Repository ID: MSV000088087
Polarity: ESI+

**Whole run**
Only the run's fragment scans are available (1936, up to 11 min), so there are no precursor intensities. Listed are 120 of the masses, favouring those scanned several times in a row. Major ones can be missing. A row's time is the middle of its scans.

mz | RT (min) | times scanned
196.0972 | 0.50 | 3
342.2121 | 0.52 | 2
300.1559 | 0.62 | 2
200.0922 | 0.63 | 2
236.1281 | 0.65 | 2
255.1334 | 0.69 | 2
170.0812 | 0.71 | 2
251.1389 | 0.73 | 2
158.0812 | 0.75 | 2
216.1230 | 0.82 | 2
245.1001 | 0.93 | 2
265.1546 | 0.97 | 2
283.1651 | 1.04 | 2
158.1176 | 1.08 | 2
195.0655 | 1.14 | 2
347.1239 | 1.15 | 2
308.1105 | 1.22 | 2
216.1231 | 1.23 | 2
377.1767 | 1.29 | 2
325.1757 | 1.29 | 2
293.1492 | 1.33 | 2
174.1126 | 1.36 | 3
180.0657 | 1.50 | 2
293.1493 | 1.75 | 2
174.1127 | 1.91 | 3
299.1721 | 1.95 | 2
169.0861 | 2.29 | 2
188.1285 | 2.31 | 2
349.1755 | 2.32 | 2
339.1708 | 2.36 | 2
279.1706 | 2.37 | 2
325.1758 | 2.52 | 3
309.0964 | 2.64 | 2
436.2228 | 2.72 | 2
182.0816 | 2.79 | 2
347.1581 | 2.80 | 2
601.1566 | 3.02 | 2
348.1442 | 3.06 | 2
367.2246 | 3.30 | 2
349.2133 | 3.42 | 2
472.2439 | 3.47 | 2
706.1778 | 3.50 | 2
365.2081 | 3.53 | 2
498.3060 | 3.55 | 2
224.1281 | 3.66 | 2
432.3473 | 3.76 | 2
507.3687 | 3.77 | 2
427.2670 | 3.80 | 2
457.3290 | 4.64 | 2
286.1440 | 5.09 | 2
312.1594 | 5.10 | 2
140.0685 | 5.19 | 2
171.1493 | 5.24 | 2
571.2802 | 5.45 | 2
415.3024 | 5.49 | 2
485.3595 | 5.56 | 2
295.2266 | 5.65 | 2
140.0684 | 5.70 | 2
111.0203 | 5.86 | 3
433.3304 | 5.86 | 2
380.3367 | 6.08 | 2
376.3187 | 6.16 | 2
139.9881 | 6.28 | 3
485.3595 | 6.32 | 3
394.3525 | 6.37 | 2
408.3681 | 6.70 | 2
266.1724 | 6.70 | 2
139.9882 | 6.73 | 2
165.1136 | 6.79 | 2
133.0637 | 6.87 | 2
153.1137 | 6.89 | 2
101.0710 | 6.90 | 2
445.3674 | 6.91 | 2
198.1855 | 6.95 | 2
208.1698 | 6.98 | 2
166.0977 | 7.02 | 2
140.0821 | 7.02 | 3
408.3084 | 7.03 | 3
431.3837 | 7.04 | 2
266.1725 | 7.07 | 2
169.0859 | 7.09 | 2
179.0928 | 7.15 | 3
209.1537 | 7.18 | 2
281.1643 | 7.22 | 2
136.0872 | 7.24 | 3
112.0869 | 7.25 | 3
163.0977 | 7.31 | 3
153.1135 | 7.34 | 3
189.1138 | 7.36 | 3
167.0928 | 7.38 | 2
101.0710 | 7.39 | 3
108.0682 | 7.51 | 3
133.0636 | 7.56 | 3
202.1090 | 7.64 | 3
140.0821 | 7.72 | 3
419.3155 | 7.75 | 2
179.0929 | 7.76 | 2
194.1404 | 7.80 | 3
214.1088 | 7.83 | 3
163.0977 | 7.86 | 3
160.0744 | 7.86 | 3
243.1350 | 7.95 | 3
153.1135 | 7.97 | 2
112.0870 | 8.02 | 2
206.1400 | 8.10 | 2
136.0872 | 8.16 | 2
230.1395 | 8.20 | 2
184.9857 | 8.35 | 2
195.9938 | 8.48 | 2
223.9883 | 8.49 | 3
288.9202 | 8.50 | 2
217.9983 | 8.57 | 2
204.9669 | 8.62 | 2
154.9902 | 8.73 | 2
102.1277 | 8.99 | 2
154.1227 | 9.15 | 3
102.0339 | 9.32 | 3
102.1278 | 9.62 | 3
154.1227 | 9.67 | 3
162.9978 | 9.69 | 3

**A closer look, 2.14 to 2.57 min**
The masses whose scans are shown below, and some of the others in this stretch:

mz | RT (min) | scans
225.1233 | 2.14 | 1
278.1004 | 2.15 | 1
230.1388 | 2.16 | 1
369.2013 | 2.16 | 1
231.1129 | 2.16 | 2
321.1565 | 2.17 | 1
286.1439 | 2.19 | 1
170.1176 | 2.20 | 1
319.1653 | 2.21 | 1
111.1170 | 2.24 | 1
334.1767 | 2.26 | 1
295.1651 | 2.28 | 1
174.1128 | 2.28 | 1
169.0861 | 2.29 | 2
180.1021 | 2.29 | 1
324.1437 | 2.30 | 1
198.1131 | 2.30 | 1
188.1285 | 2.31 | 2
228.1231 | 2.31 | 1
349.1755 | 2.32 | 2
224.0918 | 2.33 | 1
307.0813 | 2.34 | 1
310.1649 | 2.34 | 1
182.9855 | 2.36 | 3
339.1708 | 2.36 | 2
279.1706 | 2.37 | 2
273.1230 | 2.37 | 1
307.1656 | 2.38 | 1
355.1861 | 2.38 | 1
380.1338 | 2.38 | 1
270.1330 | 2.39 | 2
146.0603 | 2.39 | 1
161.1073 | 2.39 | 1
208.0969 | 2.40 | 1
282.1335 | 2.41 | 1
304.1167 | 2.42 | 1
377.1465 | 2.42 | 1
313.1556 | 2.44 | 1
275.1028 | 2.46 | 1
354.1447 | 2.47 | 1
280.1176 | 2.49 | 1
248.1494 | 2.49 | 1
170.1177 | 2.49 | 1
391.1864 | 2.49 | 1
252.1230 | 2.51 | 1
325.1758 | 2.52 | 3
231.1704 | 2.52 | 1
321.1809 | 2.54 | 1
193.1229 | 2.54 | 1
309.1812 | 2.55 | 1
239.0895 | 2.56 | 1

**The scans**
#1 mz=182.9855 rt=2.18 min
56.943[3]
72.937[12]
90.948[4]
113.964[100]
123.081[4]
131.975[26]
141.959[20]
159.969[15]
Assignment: Reads as inorganic or metal-containing ion.

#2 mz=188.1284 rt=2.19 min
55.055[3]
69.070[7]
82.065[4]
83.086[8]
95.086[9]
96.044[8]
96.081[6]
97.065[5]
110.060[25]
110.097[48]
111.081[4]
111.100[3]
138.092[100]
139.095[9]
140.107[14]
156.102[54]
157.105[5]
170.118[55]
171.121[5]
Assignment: Likely formula C9H17NO3 ([M+H]+, ion C9H18NO3+).
Peak assignments:
170.118 C9H16NO2+ (H2O lost)
156.102 C8H14NO2+ (CH4O lost)
140.107 C8H14NO+ (CH4O2 lost)
138.092 C8H12NO+
111.081 C7H11O+ (C2H7NO2 lost)
110.097 C7H12N+ (C2H6O3 lost)
110.060 C6H8NO+
97.065 C6H9O+ (C3H9NO2 lost)
96.081 C6H10N+ (C3H8O3 lost)
96.044 C5H6NO+
95.086 C7H11+ (C2H7NO3 lost)
83.086 C6H11+
82.065 C5H8N+
69.070 C5H9+

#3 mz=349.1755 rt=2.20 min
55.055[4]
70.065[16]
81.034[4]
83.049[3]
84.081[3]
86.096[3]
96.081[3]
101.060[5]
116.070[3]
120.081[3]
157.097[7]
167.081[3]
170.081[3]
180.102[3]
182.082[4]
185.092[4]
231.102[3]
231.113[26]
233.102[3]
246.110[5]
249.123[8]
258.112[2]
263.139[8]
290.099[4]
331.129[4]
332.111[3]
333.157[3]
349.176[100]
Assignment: Likely formula C18H24N2O5 ([M+H]+, ion C18H25N2O5+).
Peak assignments:
349.176 precursor
333.157 C18H23NO5+•
263.139 C14H19N2O3+ (C4H6O2 lost)
258.112 C15H16NO3+ (C3H9NO2 lost)
249.123 C13H17N2O3+
231.113 C13H15N2O2+
231.102 C14H15O3+
185.092 C8H13N2O3+
182.082 C9H12NO3+
180.102 C10H14NO2+
170.081 C8H12NO3+
167.081 C8H11N2O2+
157.097 C7H13N2O2+
120.081 C8H10N+
116.070 C5H10NO2+
101.060 C5H9O2+
96.081 C6H10N+
86.096 C5H12N+
84.081 C5H10N+
83.049 C5H7O+
81.034 C5H5O+
70.065 C4H8N+
55.055 C4H7+

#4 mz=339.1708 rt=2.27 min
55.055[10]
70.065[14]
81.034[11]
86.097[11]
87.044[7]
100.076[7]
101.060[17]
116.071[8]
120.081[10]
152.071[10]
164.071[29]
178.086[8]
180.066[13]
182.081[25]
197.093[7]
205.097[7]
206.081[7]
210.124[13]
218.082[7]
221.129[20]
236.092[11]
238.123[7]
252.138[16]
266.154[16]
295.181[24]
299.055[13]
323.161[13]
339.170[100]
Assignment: Precursor loses CO2 to 295.181. By mass alone: 152.071 C8H10NO2+, 120.081 C8H10N+, 116.071 C5H10NO2+, 101.060 C5H9O2+, 100.076 C5H10NO+, 87.044 C4H7O2+, 86.097 C5H12N+, 81.034 C5H5O+, 70.065 C4H8N+, 55.055 C4H7+. Often a marker: 120.081 (phenylalanine immonium), 86.097 (leucine or isoleucine immonium), 70.065 (proline immonium); isomers are possible. Tentative formulas, best first: C20H23N2O3+, score 0.21. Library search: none.

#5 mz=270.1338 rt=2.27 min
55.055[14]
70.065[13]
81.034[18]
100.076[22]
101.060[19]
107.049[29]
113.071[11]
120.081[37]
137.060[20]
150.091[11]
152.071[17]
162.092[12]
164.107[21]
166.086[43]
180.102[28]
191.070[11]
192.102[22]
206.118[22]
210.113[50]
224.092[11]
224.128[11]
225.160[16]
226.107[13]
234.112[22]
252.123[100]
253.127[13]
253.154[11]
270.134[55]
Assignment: The ion is C13H20NO5+.
Peak assignments:
270.134 precursor
252.123 C13H18NO4+ (H2O lost)
234.112 C13H16NO3+ (2 H2O lost)
226.107 C11H16NO4+ (C2H4O lost)
224.128 C12H18NO3+ (CH2O2 lost)
224.092 C11H14NO4+ (C2H6O lost)
210.113 C11H16NO3+ (C2H4O2 lost)
206.118 C12H16NO2+ (CH2O2 + H2O lost)
192.102 C11H14NO2+ (C2H6O3 lost)
191.070 C11H11O3+
180.102 C10H14NO2+ (C3H6O3 lost)
166.086 C9H12NO2+
164.107 C10H14NO+
162.092 C10H12NO+
152.071 C8H10NO2+
150.091 C9H12NO+
137.060 C8H9O2+
120.081 C8H10N+
107.049 C7H7O+
101.060 C5H9O2+
100.076 C5H10NO+
81.034 C5H5O+
70.065 C4H8N+
55.055 C4H7+

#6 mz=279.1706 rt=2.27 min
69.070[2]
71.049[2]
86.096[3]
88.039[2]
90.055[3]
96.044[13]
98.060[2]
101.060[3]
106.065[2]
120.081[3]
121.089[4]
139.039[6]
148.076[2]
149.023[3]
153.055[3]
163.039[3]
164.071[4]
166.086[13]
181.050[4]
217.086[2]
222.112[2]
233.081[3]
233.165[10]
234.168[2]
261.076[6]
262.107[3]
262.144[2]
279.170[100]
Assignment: The ion is C15H23N2O3+. Class: Carboxylic acids and derivatives.
Peak assignments:
279.170 precursor
262.144 C15H20NO3+ (NH3 lost)
233.165 C14H21N2O+ (CH2O2 lost)
222.112 C12H16NO3+ (C3H7N lost)
166.086 C9H12NO2+
164.071 C9H10NO2+
163.039 C9H7O3+
153.055 C8H9O3+
149.023 C8H5O3+
148.076 C9H10NO+
139.039 C7H7O3+
121.089 C8H11N+•
120.081 C8H10N+
106.065 C7H8N+
101.060 C5H9O2+
98.060 C5H8NO+
96.044 C5H6NO+
90.055 C3H8NO2+
88.039 C3H6NO2+
86.096 C5H12N+
71.049 C4H7O+
69.070 C5H9+

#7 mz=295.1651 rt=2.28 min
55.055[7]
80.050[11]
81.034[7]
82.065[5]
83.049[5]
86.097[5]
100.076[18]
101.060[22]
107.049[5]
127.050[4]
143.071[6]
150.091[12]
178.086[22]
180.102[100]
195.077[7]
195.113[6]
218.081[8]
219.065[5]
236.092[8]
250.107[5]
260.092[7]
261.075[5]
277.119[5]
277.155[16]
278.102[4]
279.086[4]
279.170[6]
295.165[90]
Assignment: The ion is C15H23N2O4+.
Peak assignments:
295.165 precursor
277.155 C15H21N2O3+ (H2O lost)
250.107 C13H16NO4+ (C2H7N lost)
236.092 C12H14NO4+ (C3H9N lost)
218.081 C12H12NO3+
195.113 C10H15N2O2+
195.077 C9H11N2O3+
180.102 C10H14NO2+
178.086 C10H12NO2+
150.091 C9H12NO+
143.071 C7H11O3+
127.050 C5H7N2O2+
107.049 C7H7O+
101.060 C5H9O2+
100.076 C5H10NO+
86.097 C5H12N+
83.049 C5H7O+
82.065 C5H8N+
81.034 C5H5O+
80.050 C5H6N+
55.055 C4H7+

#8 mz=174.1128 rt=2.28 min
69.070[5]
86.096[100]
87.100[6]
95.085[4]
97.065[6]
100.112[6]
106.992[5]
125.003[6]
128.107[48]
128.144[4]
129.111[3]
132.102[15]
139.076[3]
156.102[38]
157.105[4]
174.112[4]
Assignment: Likely formula C8H15NO3 ([M+H]+, ion C8H16NO3+).
Chance of each structure for C8H15NO3 [M+H]+:
N-acetyl-l-leucine, CC(=O)NC(CC(C)C)C(=O)O, p=0.08
acetyl (2S,3S)-2-amino-3-methylpentanoate, CCC(C)C(N)C(=O)OC(C)=O, p=0.04
N-Acetyl-allo-isoleucine, CCC(C)C(NC(C)=O)C(=O)O, p=0.04
N-acetyl-d-norleucine, CCCCC(NC(C)=O)C(=O)O, p=0.03
something else, p=0.81
Peak assignments:
174.112 precursor
156.102 C8H14NO2+ (H2O lost)
132.102 C6H14NO2+ (C2H2O lost)
128.107 C7H14NO+ (CH2O2 lost)
100.112 C6H14N+ (C2H2O3 lost)
97.065 C6H9O+ (C2H7NO2 lost)
95.085 C7H11+ (CH5NO3 lost)
86.096 C5H12N+ (C3H4O3 lost)
69.070 C5H9+

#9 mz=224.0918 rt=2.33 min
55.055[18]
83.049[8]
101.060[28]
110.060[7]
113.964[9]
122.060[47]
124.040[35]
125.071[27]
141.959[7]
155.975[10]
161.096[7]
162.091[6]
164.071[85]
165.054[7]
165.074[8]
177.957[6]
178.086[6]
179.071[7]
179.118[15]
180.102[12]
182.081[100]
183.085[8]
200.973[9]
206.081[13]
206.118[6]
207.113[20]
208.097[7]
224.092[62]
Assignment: Likely formula C11H13NO4 ([M+H]+, ion C11H14NO4+).
Peak assignments:
224.092 precursor
206.081 C11H12NO3+ (H2O lost)
182.081 C9H12NO3+ (C2H2O lost)
180.102 C10H14NO2+ (CO2 lost)
179.071 C10H11O3+ (CH3NO lost)
178.086 C10H12NO2+ (CH2O2 lost)
165.054 C9H9O3+ (C2H5NO lost)
164.071 C9H10NO2+ (C2H4O2 lost)
162.091 C10H12NO+ (CH2O3 lost)
124.040 C6H6NO2+
122.060 C7H8NO+
110.060 C6H8NO+
101.060 C5H9O2+
83.049 C5H7O+
55.055 C4H7+

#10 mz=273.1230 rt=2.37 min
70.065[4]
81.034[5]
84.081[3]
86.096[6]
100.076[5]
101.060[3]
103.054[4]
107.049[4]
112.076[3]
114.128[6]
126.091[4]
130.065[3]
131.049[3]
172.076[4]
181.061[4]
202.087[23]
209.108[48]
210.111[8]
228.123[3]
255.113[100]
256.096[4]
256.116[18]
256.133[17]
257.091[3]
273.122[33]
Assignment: Likely formula C15H16N2O3 ([M+H]+, ion C15H17N2O3+). Class: Carboxylic acids and derivatives.
Peak assignments:
273.122 precursor
255.113 C15H15N2O2+ (H2O lost)
209.108 C14H13N2+ (CH2O2 + H2O lost)
202.087 C12H12NO2+ (C3H5NO lost)
172.076 C11H10NO+
100.076 C5H10NO+
86.096 C5H12N+
81.034 C5H5O+
70.065 C4H8N+

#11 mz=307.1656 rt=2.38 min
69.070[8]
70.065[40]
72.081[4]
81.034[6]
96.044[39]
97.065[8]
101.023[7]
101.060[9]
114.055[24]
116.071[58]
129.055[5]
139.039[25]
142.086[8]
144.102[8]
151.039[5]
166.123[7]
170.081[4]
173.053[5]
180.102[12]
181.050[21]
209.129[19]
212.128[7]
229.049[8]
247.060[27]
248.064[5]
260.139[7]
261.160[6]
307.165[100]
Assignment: The ion is C16H23N2O4+. A better scan would help confirm this.
Peak assignments:
307.165 precursor
261.160 C15H21N2O2+ (CH2O2 lost)
212.128 C11H18NO3+ (C5H5NO lost)
209.129 C11H17N2O2+ (C5H6O2 lost)
181.050 C9H9O4+
180.102 C10H14NO2+
170.081 C8H12NO3+
166.123 C10H16NO+
151.039 C8H7O3+
144.102 C7H14NO2+
142.086 C7H12NO2+
139.039 C7H7O3+
129.055 C6H9O3+
116.071 C5H10NO2+
114.055 C5H8NO2+
101.060 C5H9O2+
101.023 C4H5O3+
97.065 C6H9O+
96.044 C5H6NO+
81.034 C5H5O+
72.081 C4H10N+
70.065 C4H8N+
69.070 C5H9+

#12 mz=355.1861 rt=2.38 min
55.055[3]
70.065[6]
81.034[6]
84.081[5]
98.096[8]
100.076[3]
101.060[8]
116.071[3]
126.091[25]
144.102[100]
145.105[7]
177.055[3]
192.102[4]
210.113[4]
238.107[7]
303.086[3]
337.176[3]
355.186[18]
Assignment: Best ion formula, uncertain: C17H27N2O6+.
Peak assignments:
355.186 precursor
238.107 C12H16NO4+
192.102 C11H14NO2+
144.102 C7H14NO2+
126.091 C7H12NO+
101.060 C5H9O2+
98.096 C6H12N+
84.081 C5H10N+
81.034 C5H5O+
70.065 C4H8N+

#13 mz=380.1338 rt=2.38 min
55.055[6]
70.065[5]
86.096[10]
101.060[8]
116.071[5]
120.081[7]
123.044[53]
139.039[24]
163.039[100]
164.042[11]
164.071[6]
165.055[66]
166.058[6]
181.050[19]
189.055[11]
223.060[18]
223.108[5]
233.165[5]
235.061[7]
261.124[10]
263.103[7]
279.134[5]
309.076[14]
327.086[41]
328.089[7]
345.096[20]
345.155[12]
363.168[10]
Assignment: The ion is C18H22NO8+.
Peak assignments:
345.096 C18H17O7+ (H2O + NH3 lost)
327.086 C18H15O6+ (2 H2O + NH3 lost)
309.076 C18H13O5+
235.061 C12H11O5+
223.060 C11H11O5+
189.055 C11H9O3+
181.050 C9H9O4+
165.055 C9H9O3+
164.071 C9H10NO2+
163.039 C9H7O3+
139.039 C7H7O3+
123.044 C7H7O2+
101.060 C5H9O2+
55.055 C4H7+

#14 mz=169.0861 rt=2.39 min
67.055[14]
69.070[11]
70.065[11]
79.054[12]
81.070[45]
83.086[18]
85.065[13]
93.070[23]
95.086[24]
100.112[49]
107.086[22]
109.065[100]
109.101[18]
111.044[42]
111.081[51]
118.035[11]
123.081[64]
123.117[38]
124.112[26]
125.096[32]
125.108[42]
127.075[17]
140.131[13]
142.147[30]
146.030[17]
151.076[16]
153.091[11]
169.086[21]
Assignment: Precursor loses CO2 to 125.096, CH2O2 to 123.081, C2H4O2 to 109.065, C2H2O3 to 95.086. By mass alone: 151.076 C9H11O2+, 127.075 C7H11O2+, 125.096 C8H13O+, 123.081 C8H11O+, 111.081 C7H11O+, 111.044 C6H7O2+, 109.101 C8H13+, 109.065 C7H9O+, 107.086 C8H11+, 95.086 C7H11+, 93.070 C7H9+, 85.065 C5H9O+, 83.086 C6H11+, 81.070 C6H9+, 79.054 C6H7+, 69.070 C5H9+, 67.055 C5H7+. Formula: undetermined. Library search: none.

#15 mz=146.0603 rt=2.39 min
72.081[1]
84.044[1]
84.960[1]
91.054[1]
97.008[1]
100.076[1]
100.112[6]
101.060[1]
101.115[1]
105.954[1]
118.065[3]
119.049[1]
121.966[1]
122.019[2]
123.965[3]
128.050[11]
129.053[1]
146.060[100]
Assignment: The ion is C9H8NO+.
Peak assignments:
146.060 precursor
128.050 C9H6N+ (H2O lost)
119.049 C8H7O+ (HCN lost)
118.065 C8H8N+ (CO lost)
91.054 C7H7+ (C2HNO lost)

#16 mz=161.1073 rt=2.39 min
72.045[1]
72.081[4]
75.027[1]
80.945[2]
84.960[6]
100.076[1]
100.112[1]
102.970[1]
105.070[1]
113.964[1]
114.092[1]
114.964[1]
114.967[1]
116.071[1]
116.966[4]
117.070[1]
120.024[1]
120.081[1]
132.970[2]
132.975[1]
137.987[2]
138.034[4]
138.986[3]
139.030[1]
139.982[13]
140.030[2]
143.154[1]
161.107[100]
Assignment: By mass alone: 120.081 C8H10N+, 117.070 C9H9+, 105.070 C8H9+. Formula: undetermined. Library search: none.

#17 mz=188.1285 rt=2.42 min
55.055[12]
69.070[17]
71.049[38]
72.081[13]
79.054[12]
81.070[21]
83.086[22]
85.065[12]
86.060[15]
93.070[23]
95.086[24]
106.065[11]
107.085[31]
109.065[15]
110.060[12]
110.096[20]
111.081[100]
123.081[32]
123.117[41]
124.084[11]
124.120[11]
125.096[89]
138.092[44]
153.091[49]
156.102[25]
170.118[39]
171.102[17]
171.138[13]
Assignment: The ion is C9H18NO3+.
Peak assignments:
171.102 C9H15O3+ (NH3 lost)
170.118 C9H16NO2+ (H2O lost)
156.102 C8H14NO2+ (CH4O lost)
153.091 C9H13O2+ (H2O + NH3 lost)
138.092 C8H12NO+
125.096 C8H13O+ (CH5NO2 lost)
123.081 C8H11O+
111.081 C7H11O+ (C2H7NO2 lost)
110.096 C7H12N+ (C2H6O3 lost)
110.060 C6H8NO+
109.065 C7H9O+
107.085 C8H11+
106.065 C7H8N+
95.086 C7H11+ (C2H7NO3 lost)
93.070 C7H9+
86.060 C4H8NO+
85.065 C5H9O+
83.086 C6H11+
81.070 C6H9+
79.054 C6H7+
72.081 C4H10N+
71.049 C4H7O+
69.070 C5H9+
55.055 C4H7+

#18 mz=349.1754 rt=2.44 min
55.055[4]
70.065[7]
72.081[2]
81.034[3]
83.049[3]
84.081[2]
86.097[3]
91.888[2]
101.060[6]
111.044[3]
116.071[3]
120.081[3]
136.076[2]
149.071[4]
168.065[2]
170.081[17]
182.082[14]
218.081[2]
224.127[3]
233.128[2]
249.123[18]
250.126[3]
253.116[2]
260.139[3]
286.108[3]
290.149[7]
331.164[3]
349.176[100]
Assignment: Best ion formula, uncertain: C18H25N2O5+.
Peak assignments:
349.176 precursor
286.108 C16H16NO4+
249.123 C13H17N2O3+
224.127 C12H18NO3+
218.081 C12H12NO3+
182.082 C9H12NO3+
170.081 C8H12NO3+
168.065 C8H10NO3+
149.071 C8H9N2O+
136.076 C8H10NO+
120.081 C8H10N+
116.071 C5H10NO2+
111.044 C6H7O2+
101.060 C5H9O2+
86.097 C5H12N+
84.081 C5H10N+
83.049 C5H7O+
81.034 C5H5O+
72.081 C4H10N+
70.065 C4H8N+
55.055 C4H7+

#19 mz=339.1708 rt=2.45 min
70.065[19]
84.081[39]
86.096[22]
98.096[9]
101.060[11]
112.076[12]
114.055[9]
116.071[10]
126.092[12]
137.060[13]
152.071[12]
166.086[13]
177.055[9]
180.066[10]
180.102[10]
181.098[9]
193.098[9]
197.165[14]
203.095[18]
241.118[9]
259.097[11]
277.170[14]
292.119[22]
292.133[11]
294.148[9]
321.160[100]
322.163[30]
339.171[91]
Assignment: Best ion formula, uncertain: C20H23N2O3+.
Peak assignments:
339.171 precursor
321.160 C20H21N2O2+ (H2O lost)
294.148 C19H20NO2+ (CH3NO lost)
292.133 C19H18NO2+ (CH5NO lost)
277.170 C19H21N2+ (CH2O3 lost)
203.095 C12H13NO2+•
193.098 C10H13N2O2+
181.098 C9H13N2O2+
180.102 C10H14NO2+
180.066 C9H10NO3+
177.055 C10H9O3+
166.086 C9H12NO2+
152.071 C8H10NO2+
137.060 C8H9O2+
126.092 C7H12NO+
116.071 C5H10NO2+
114.055 C5H8NO2+
112.076 C6H10NO+
101.060 C5H9O2+
98.096 C6H12N+
86.096 C5H12N+
84.081 C5H10N+
70.065 C4H8N+

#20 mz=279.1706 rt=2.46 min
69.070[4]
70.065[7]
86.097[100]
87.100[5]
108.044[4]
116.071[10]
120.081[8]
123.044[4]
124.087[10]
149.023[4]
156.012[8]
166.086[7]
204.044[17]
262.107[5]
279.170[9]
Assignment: Likely formula C15H22N2O3 ([M+H]+, ion C15H23N2O3+). Class: Carboxylic acids and derivatives.
Chance of each structure for C15H22N2O3 [M+H]+:
H-Ile-Phe, CCC(C)C(N)C(=O)NC(Cc1ccccc1)C(=O)O, p=0.16
H-Leu-Phe-OH, CC(C)CC(N)C(=O)NC(Cc1ccccc1)C(=O)O, p=0.12
something else, p=0.72
Peak assignments:
279.170 precursor
166.086 C9H12NO2+
123.044 C7H7O2+
120.081 C8H10N+
116.071 C5H10NO2+
108.044 C6H6NO+
86.097 C5H12N+
70.065 C4H8N+
69.070 C5H9+

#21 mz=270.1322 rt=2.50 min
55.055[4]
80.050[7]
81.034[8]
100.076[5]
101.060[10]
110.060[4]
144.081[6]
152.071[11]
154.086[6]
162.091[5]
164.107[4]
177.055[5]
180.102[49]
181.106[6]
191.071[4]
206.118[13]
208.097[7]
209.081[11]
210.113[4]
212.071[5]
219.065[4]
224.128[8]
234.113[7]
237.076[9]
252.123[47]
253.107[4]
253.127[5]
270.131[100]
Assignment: Best ion formula, uncertain: C11H21NNaO5+. This ion alone may not settle the call.

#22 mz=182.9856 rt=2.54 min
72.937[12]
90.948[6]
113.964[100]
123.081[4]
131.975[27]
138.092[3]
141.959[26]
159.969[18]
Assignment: Reads as inorganic or metal-containing ion.

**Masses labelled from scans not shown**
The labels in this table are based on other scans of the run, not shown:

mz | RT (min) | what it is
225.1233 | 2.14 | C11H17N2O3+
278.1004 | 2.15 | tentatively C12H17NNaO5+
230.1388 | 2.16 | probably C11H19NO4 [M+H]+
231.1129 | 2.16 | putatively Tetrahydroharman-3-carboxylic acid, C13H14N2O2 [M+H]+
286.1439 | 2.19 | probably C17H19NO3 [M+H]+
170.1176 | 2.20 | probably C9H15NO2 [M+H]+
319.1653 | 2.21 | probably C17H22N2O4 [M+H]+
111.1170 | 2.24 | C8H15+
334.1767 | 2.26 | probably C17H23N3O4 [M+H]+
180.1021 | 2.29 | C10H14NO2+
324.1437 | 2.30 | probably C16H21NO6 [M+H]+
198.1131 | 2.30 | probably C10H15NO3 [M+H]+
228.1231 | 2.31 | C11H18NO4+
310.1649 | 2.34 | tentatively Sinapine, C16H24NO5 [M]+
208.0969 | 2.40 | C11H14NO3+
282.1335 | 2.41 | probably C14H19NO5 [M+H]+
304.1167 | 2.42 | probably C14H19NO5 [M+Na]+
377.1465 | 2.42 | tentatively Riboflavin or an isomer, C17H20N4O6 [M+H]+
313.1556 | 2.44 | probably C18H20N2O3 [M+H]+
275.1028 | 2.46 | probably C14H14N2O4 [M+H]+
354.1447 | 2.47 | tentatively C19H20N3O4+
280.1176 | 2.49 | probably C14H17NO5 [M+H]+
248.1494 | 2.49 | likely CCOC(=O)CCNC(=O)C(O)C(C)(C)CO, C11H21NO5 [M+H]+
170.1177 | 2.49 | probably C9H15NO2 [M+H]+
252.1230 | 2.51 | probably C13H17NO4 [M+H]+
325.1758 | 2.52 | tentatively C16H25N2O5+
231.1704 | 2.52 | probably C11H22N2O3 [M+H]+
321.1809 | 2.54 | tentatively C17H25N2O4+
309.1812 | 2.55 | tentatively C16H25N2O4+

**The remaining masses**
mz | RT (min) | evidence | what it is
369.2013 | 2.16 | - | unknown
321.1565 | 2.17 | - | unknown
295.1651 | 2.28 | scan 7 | C15H23N2O4+
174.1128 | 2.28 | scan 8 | probably C8H15NO3 [M+H]+
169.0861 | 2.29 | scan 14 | unknown
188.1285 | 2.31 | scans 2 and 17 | probably C9H17NO3 [M+H]+
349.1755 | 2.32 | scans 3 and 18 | probably C18H24N2O5 [M+H]+
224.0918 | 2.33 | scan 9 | probably C11H13NO4 [M+H]+
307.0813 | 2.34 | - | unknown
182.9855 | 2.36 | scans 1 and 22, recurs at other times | probably an inorganic or metal-containing ion (perhaps background, or a peak's tail)
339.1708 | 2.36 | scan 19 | tentatively C20H23N2O3+
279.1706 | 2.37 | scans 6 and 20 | probably C15H22N2O3 [M+H]+
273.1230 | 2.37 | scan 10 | probably C15H16N2O3 [M+H]+
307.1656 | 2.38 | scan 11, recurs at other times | probably C16H23N2O4+ (perhaps background, or a peak's tail)
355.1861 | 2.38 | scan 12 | tentatively C17H27N2O6+
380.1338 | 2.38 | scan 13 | C18H22NO8+
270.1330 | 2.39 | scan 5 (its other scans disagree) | C13H20NO5+
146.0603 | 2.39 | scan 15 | C9H8NO+
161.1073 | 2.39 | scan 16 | unknown
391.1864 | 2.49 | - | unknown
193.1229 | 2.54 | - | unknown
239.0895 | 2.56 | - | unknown